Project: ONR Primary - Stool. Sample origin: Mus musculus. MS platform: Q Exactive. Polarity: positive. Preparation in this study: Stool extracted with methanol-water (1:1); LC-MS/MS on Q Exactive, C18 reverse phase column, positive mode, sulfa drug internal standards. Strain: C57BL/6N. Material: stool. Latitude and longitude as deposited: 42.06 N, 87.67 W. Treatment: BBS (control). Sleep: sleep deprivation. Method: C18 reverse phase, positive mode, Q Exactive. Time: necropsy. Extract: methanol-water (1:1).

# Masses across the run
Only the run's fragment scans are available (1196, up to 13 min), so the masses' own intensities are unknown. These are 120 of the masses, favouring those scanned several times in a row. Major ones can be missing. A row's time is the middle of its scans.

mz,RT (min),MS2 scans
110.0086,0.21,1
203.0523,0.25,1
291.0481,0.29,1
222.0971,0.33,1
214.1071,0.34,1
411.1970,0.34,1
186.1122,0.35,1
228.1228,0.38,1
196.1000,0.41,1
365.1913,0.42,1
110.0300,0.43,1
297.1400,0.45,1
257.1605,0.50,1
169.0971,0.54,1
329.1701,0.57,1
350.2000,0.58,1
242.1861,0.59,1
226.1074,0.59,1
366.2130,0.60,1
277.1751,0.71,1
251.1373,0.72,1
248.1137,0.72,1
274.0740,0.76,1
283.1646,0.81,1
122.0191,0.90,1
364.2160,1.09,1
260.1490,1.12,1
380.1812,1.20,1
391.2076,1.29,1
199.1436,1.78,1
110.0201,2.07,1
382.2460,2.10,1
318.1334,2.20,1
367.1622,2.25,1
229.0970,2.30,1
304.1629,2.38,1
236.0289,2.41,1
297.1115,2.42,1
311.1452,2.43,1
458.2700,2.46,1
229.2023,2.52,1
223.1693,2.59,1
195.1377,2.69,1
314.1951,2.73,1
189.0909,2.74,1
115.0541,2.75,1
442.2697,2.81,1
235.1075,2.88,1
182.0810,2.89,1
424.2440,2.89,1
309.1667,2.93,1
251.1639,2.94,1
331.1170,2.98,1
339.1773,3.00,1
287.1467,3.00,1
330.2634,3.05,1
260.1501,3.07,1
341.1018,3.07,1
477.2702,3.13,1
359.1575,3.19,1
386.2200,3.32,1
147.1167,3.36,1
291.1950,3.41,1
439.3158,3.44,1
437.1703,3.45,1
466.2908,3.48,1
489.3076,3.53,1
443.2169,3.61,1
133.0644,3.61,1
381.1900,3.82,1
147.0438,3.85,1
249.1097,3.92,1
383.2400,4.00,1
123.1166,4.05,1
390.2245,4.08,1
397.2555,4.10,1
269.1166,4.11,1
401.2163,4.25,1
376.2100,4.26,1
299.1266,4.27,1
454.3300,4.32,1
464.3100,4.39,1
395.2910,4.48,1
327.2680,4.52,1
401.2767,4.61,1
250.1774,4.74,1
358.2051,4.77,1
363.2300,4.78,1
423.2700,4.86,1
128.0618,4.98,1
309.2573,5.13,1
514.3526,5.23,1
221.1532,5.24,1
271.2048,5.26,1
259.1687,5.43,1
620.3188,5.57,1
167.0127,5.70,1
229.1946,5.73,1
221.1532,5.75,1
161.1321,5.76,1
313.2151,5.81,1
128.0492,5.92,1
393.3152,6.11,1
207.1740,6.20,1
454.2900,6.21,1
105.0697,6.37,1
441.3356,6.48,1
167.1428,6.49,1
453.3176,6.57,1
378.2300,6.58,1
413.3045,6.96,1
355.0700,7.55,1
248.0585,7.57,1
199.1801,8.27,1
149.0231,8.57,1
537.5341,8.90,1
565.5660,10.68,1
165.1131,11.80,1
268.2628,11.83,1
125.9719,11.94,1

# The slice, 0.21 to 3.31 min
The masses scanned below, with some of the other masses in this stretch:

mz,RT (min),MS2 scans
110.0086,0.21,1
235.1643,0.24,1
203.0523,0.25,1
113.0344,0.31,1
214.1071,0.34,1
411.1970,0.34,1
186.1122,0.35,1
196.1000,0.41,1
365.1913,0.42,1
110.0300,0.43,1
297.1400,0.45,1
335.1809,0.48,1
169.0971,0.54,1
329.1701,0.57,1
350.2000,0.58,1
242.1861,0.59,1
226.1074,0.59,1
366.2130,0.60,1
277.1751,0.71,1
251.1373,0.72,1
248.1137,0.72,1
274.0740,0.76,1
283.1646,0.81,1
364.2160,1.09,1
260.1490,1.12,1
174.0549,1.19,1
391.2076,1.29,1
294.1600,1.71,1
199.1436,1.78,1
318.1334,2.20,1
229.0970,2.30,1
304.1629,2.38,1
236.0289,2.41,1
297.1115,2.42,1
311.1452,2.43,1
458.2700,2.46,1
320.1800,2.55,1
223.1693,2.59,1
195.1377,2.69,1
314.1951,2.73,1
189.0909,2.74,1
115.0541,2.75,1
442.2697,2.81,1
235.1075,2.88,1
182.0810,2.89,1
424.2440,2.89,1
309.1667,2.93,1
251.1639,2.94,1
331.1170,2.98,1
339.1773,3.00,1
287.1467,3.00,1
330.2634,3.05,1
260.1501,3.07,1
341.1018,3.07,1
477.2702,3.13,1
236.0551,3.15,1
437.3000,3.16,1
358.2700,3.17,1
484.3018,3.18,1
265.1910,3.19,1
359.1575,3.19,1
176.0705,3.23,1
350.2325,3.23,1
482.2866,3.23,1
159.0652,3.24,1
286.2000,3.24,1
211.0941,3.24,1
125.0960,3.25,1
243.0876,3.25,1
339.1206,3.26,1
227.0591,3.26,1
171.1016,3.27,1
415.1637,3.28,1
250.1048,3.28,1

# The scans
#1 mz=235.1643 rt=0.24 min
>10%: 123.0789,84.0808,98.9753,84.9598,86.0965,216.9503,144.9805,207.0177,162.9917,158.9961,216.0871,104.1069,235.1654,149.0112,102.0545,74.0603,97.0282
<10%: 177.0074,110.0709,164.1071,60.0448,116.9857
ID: Ion formula C10H23N2O4+; adduct and structure open. A better scan would help confirm this. Some main peaks are unassigned, so the spectrum may be mixed.

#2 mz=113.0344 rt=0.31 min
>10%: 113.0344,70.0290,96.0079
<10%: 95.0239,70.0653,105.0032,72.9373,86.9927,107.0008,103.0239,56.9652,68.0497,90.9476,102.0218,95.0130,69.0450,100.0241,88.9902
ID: C4H5N2O2+; most likely C4H4N2O2 as [M+H]+. No structure assigned. Estimated probability 0.98.
Structure candidates for C4H4N2O2 [M+H]+, most likely first: Uracil, O=c1cc[nH]c(=O)[nH]1 (0.25) | not listed (0.75)
Annotated peaks: 69.0450 C3H5N2+ (loss of CO2) | 70.0290 C3H4NO+ (loss of HNCO) | 95.0239 C4H3N2O+ (loss of H2O) | 96.0079 C4H2NO2+ (loss of NH3) | 113.0344 C4H5N2O2+ (precursor)

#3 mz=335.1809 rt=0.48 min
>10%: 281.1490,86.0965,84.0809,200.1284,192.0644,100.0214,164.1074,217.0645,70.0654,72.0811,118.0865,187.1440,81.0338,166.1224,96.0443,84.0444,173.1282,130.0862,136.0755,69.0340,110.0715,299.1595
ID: Tentative formulas, best first: C14H27N2O7+, score 0.84. The first would be C14H26N2O7 as [M+H]+. If C14H27N2O7+: peaks explained: 299.1595 C14H23N2O5+, 281.1490 C14H21N2O4+, 200.1284 C10H18NO3+, 187.1440 C9H19N2O2+, 173.1282 C8H17N2O2+, 166.1224 C10H16NO+, 164.1074 C10H14NO+, 136.0755 C8H10NO+, 130.0862 C6H12NO2+, 118.0865 C5H12NO2+, 96.0443 C5H6NO+, 86.0965 C5H12N+, 84.0809 C5H10N+, 84.0444 C4H6NO+, 81.0338 C5H5O+, 72.0811 C4H10N+, 70.0654 C4H8N+, 69.0340 C4H5O+. Neutral losses: 2 H2O to 299.1595, 3 H2O to 281.1490, C6H10O5 to 173.1282.

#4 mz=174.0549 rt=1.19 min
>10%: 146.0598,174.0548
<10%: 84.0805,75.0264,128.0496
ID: Tentatively 2-quinolinecarboxylic acid, O=C(O)c1ccc2ccccc2n1 (C10H7NO2, [M+H]+). Estimated probability 0.60.
Structure candidates for C10H7NO2 [M+H]+, most likely first: 2-quinolinecarboxylic acid, O=C(O)c1ccc2ccccc2n1 (0.60) | not listed (0.40)
Annotated peaks: 128.0496 C9H6N+ (loss of CH2O2) | 146.0598 C9H8NO+ (loss of CO) | 174.0548 C10H8NO2+ (precursor)

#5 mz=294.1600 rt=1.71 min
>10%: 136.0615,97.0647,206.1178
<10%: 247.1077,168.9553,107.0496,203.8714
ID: By mass alone: 107.0496 C7H7O+, 97.0647 C6H9O+.

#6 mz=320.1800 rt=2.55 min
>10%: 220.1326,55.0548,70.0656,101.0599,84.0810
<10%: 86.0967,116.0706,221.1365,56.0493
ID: By mass alone: 116.0706 C5H10NO2+, 101.0599 C5H9O2+, 86.0967 C5H12N+, 84.0810 C5H10N+, 70.0656 C4H8N+, 56.0493 C3H6N+, 55.0548 C4H7+. Possible markers: 70.0656 (proline immonium).

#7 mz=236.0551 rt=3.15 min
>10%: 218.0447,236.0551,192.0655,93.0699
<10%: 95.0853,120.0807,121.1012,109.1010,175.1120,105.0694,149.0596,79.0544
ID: C11H10NO5+; most likely C11H9NO5 as [M+H]+. No structure assigned. Estimated probability 0.82.
Annotated peaks: 79.0544 C6H7+ | 105.0694 C8H9+ | 120.0807 C8H10N+ | 149.0596 C9H9O2+ (loss of C2HNO3) | 192.0655 C10H10NO3+ (loss of CO2) | 218.0447 C11H8NO4+ (loss of H2O) | 236.0551 C11H10NO5+ (precursor)

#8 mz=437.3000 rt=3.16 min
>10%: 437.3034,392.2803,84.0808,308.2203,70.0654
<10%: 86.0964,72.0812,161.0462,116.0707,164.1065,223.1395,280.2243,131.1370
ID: Neutral losses: CH3NO to 392.2803. By mass alone: 116.0707 C5H10NO2+, 86.0964 C5H12N+, 84.0808 C5H10N+, 72.0812 C4H10N+, 70.0654 C4H8N+. Possible markers: 86.0964 (leucine or isoleucine immonium), 84.0808 (lysine or pipecolate immonium), 70.0654 (proline immonium).

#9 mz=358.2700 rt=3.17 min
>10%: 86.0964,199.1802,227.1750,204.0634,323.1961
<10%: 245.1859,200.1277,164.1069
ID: C18H36N3O4+; most likely C18H35N3O4 as [M+H]+. No structure assigned. Estimated probability 0.96.
Structure candidates for C18H35N3O4 [M+H]+, most likely first: Leu-leu-leu, CC(C)CC(N)C(=O)NC(CC(C)C)C(=O)NC(CC(C)C)C(=O)O (0.15) | Ile-Ile-Ile, CCC(C)C(N)C(=O)NC(C(=O)NC(C(=O)O)C(C)CC)C(C)CC (0.04) | not listed (0.81)
Annotated peaks: 86.0964 C5H12N+ | 164.1069 C10H14NO+ | 199.1802 C11H23N2O+ | 200.1277 C10H18NO3+ | 227.1750 C12H23N2O2+ | 245.1859 C12H25N2O3+

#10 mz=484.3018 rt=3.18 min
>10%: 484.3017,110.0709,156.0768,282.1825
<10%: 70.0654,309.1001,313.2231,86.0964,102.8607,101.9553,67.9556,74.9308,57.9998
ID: Ion formula probably C24H42N3O7+. Estimated probability 0.62.
Annotated peaks: 70.0654 C4H8N+ | 86.0964 C5H12N+ | 110.0709 C5H8N3+ | 156.0768 C6H10N3O2+ | 282.1825 C16H26O4+• | 484.3017 C24H42N3O7+ (precursor)

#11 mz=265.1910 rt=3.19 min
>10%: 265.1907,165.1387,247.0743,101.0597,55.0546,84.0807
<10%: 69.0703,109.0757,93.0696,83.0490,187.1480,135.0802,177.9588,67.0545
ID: Ion formula C15H25N2O2+; adduct and structure open. A better scan would help confirm this. Estimated probability 0.92.
Structure candidates, most likely first: Ketobemidone, CCC(=O)C1(c2cccc(O)c2)CCN(C)CC1 as [M+NH4]+ (0.19) | Methoxetamine, CCNC1(c2cccc(OC)c2)CCCCC1=O as [M+NH4]+ (0.10) | Sophoranol, O=C1CCCC2C3CCCN4CCCC(O)(CN12)C34 as [M+H]+ (0.04) | O=C1CCCC2(O)C3CCCN4CCCC(CN12)C34 as [M+H]+ (0.04) | 6.beta.-Hydroxylupanine, O=C1CCCC2C3CC(C4CCCCN4C3)C(O)N12 as [M+H]+ (0.04) | not listed (0.59)
Annotated peaks: 55.0546 C4H7+ | 67.0545 C5H7+ | 69.0703 C5H9+ | 83.0490 C5H7O+ | 84.0807 C5H10N+ | 93.0696 C7H9+ | 101.0597 C5H9O2+ | 109.0757 C6H9N2+ | 135.0802 C9H11O+ | 165.1387 C10H17N2+ | 187.1480 C14H19+ (loss of CH6N2O2) | 265.1907 C15H25N2O2+ (precursor)

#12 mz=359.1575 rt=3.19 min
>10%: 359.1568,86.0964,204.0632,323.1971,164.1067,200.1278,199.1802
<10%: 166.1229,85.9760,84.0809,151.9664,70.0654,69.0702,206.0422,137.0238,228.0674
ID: C17H24N2NaO5+; most likely C17H24N2O5 as [M+Na]+. No structure assigned. A better scan would help confirm this. Estimated probability 0.72.
Annotated peaks: 69.0702 C5H9+ | 70.0654 C4H8N+ | 84.0809 C5H10N+ | 86.0964 C5H12N+ | 137.0238 C7H5O3+ | 164.1067 C10H14NO+ | 166.1229 C10H16NO+ | 200.1278 C10H18NO3+ | 204.0632 C9H11NNaO3+ | 206.0422 C8H9NNaO4+ | 359.1568 C17H24N2NaO5+ (precursor)

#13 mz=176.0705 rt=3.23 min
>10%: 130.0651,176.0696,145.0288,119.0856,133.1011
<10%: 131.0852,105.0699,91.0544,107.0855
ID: [M+H]+ of C10H9NO2, probably Indole-3-acetic acid, O=C(O)Cc1c[nH]c2ccccc12. Estimated probability 0.73. Likely class: Indoles and derivatives.
Structure candidates for C10H9NO2 [M+H]+, most likely first: Indole-3-acetic acid, O=C(O)Cc1c[nH]c2ccccc12 (0.73) | not listed (0.27)
Annotated peaks: 91.0544 C7H7+ (loss of C3H3NO2) | 105.0699 C8H9+ (loss of C2HNO2) | 130.0651 C9H8N+ indolylmethyl (quinolinium) | 145.0288 C9H5O2+ (loss of CH5N) | 176.0696 C10H10NO2+ (precursor)

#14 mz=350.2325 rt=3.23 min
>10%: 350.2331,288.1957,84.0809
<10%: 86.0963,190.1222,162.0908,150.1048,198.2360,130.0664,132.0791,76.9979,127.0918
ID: C20H32NO4+; most likely C20H31NO4 as [M+H]+. No structure assigned. Estimated probability 0.70.
Annotated peaks: 84.0809 C5H10N+ | 86.0963 C5H12N+ | 162.0908 C10H12NO+ | 190.1222 C12H16NO+ | 288.1957 C18H26NO2+ (loss of C2H6O2) | 350.2331 C20H32NO4+ (precursor)

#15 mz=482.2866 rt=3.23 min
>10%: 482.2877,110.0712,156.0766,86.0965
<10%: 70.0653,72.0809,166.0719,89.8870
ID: Ion formula probably C24H40N3O7+. A better scan would help confirm this. Estimated probability 0.75.
Annotated peaks: 70.0653 C4H8N+ | 72.0809 C4H10N+ | 86.0965 C5H12N+ | 110.0712 C5H8N3+ | 156.0766 C6H10N3O2+ | 482.2877 C24H40N3O7+ (precursor)

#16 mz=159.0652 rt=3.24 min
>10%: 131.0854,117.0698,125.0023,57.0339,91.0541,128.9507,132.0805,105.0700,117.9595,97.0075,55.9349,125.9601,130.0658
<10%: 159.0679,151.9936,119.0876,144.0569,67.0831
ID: Ion formula probably C7H11O4+. A better scan would help confirm this.

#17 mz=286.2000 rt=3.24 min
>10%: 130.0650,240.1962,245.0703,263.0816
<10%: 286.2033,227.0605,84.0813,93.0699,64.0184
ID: Ion formula probably C15H28NO4+. Estimated probability 0.79. Likely class: Carboxylic acids and derivatives.
Annotated peaks: 64.0184 C4H2N+ | 84.0813 C5H10N+ | 93.0699 C7H9+ | 130.0650 C9H8N+ | 240.1962 C14H26NO2+ (loss of CH2O2) | 286.2033 C15H28NO4+ (precursor)

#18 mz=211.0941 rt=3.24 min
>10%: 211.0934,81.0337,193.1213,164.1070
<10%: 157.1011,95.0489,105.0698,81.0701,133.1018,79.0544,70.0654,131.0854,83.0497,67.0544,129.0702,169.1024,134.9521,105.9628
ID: By mass alone: 83.0497 C5H7O+, 81.0701 C6H9+, 70.0654 C4H8N+, 67.0544 C5H7+. Possible markers: 70.0654 (proline immonium).

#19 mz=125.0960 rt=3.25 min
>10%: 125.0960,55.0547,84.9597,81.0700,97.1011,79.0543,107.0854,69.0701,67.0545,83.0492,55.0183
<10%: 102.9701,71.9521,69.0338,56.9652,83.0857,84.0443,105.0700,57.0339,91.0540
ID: C8H13O+; most likely C8H12O as [M+H]+. No structure assigned. Estimated probability 0.79.
Annotated peaks: 55.0183 C3H3O+ (loss of C5H10) | 55.0547 C4H7+ (loss of C4H6O) | 57.0339 C3H5O+ (loss of C5H8) | 67.0545 C5H7+ (loss of C3H6O) | 69.0338 C4H5O+ (loss of C4H8) | 69.0701 C5H9+ (loss of C3H4O) | 79.0543 C6H7+ (loss of C2H6O) | 81.0700 C6H9+ (loss of C2H4O) | 83.0492 C5H7O+ (loss of C3H6) | 83.0857 C6H11+ (loss of C2H2O) | 91.0540 C7H7+ | 97.1011 C7H13+ (loss of CO) | 107.0854 C8H11+ (loss of H2O) | 125.0960 C8H13O+ (precursor)

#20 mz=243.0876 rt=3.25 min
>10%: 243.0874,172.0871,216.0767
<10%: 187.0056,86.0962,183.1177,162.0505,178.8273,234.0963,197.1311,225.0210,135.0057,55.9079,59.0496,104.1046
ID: [M+H]+ of C12H10N4O2; probably lumichrome, Cc1cc2nc3[nH]c(=O)[nH]c(=O)c3nc2cc1C or a near isomer. Estimated probability 0.83. Likely class: Pteridines and derivatives.
Structure candidates for C12H10N4O2 [M+H]+, most likely first: lumichrome, Cc1cc2nc3[nH]c(=O)[nH]c(=O)c3nc2cc1C (0.33) | 9,10-dimethylbenzo[g]pteridine-2,4-dione, Cc1cccc2nc3c(=O)[nH]c(=O)nc-3n(C)c12 (0.04) | Cc1cc(C)c2nc3c(=O)[nH][nH]c(=O)c3nc2c1 (0.04) | not listed (0.59)
Annotated peaks: 172.0871 C10H10N3+ (loss of C2HNO2) | 216.0767 C11H10N3O2+ (loss of HCN) | 243.0874 C12H11N4O2+ (precursor)

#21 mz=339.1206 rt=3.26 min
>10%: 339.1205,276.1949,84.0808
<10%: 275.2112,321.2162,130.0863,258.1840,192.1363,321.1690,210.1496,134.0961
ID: By mass alone: 130.0863 C6H12NO2+, 84.0808 C5H10N+. Possible markers: 84.0808 (lysine or pipecolate immonium).

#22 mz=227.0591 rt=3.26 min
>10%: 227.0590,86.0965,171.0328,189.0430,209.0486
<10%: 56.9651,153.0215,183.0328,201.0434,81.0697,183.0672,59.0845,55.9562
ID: Reads as metal adduct ion. A better scan would help confirm this. Estimated probability 0.95.

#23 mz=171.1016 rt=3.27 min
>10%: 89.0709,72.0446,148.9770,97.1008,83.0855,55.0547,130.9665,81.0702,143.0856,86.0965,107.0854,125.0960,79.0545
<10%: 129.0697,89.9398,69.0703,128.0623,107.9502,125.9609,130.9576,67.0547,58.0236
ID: Neutral losses: CH2O2 to 125.0960, CH2O2 + H2O to 107.0854, C2H2O3 to 97.1008. By mass alone: 125.0960 C8H13O+, 107.0854 C8H11+, 97.1008 C7H13+, 83.0855 C6H11+, 81.0702 C6H9+, 79.0545 C6H7+, 69.0703 C5H9+, 67.0547 C5H7+, 55.0547 C4H7+.

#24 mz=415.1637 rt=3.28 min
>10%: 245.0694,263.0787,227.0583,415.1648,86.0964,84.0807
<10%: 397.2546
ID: Tentative formulas, best first: C17H27N4O6S+, score 0.11. By mass alone: 86.0964 C5H12N+, 84.0807 C5H10N+. Possible markers: 86.0964 (leucine or isoleucine immonium).

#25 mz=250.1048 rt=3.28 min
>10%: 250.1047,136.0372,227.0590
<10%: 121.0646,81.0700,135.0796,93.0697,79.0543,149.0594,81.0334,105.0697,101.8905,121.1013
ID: Ion formula probably C11H17NNaO4+. Estimated probability 0.57.
Annotated peaks: 79.0543 C6H7+ | 81.0334 C5H5O+ | 81.0700 C6H9+ | 93.0697 C7H9+ | 105.0697 C8H9+ | 121.0646 C8H9O+ | 121.1013 C9H13+ | 135.0796 C9H11O+ | 136.0372 C5H7NNaO2+ | 149.0594 C9H9O2+ | 250.1047 C11H17NNaO4+ (precursor)

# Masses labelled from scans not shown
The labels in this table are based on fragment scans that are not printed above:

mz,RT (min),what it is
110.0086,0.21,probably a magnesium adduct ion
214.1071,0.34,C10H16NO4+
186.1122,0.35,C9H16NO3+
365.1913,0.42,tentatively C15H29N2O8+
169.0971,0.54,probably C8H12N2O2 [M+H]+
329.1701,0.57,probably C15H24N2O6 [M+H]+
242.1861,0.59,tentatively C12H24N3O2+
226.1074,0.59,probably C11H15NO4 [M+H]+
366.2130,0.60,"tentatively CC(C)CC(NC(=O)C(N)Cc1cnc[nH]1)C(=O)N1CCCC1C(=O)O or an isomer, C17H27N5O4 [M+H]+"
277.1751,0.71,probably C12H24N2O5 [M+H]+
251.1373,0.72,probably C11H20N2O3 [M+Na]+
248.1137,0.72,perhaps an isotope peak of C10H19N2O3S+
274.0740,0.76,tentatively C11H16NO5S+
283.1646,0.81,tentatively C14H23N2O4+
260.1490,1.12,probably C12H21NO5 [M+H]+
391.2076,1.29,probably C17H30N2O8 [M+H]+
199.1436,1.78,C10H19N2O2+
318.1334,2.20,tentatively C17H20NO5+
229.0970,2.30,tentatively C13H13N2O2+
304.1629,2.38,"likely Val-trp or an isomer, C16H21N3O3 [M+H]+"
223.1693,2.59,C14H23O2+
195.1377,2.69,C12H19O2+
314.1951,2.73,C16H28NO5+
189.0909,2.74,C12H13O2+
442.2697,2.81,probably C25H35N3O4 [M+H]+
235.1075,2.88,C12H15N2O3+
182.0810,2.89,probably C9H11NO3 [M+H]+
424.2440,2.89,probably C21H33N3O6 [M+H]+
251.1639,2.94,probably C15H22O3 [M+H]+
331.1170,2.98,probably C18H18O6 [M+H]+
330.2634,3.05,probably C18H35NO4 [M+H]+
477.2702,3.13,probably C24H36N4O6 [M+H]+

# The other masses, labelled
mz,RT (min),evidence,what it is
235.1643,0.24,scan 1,probably C10H23N2O4+ (the spectrum may be mixed)
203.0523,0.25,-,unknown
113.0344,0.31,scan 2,probably C4H4N2O2 [M+H]+
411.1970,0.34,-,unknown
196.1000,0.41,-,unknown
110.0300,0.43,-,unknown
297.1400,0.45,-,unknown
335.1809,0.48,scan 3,unknown
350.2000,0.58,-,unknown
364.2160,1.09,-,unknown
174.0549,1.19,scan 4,"tentatively 2-quinolinecarboxylic acid, C10H7NO2 [M+H]+"
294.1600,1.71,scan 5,unknown
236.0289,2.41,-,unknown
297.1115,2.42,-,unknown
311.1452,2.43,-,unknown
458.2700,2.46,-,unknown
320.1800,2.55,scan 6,unknown
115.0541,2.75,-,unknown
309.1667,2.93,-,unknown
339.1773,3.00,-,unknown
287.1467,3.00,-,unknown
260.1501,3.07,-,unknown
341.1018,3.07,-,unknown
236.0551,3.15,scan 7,probably C11H9NO5 [M+H]+
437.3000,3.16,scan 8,unknown
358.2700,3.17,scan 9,probably C18H35N3O4 [M+H]+
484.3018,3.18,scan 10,tentatively C24H42N3O7+
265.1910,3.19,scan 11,probably C15H25N2O2+
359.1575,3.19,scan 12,probably C17H24N2O5 [M+Na]+
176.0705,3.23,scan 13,"likely Indole-3-acetic acid, C10H9NO2 [M+H]+"
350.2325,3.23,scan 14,probably C20H31NO4 [M+H]+
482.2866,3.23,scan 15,tentatively C24H40N3O7+
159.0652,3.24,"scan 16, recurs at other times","tentatively C7H11O4+ (perhaps background, or a peak's tail)"
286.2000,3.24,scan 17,tentatively C15H28NO4+
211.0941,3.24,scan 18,unknown
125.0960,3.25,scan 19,probably C8H12O [M+H]+
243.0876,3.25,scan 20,"likely lumichrome or an isomer, C12H10N4O2 [M+H]+"
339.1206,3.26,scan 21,unknown
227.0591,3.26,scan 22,probably a metal adduct ion
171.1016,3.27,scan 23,unknown
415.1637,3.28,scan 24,unknown
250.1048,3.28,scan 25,tentatively C11H17NNaO4+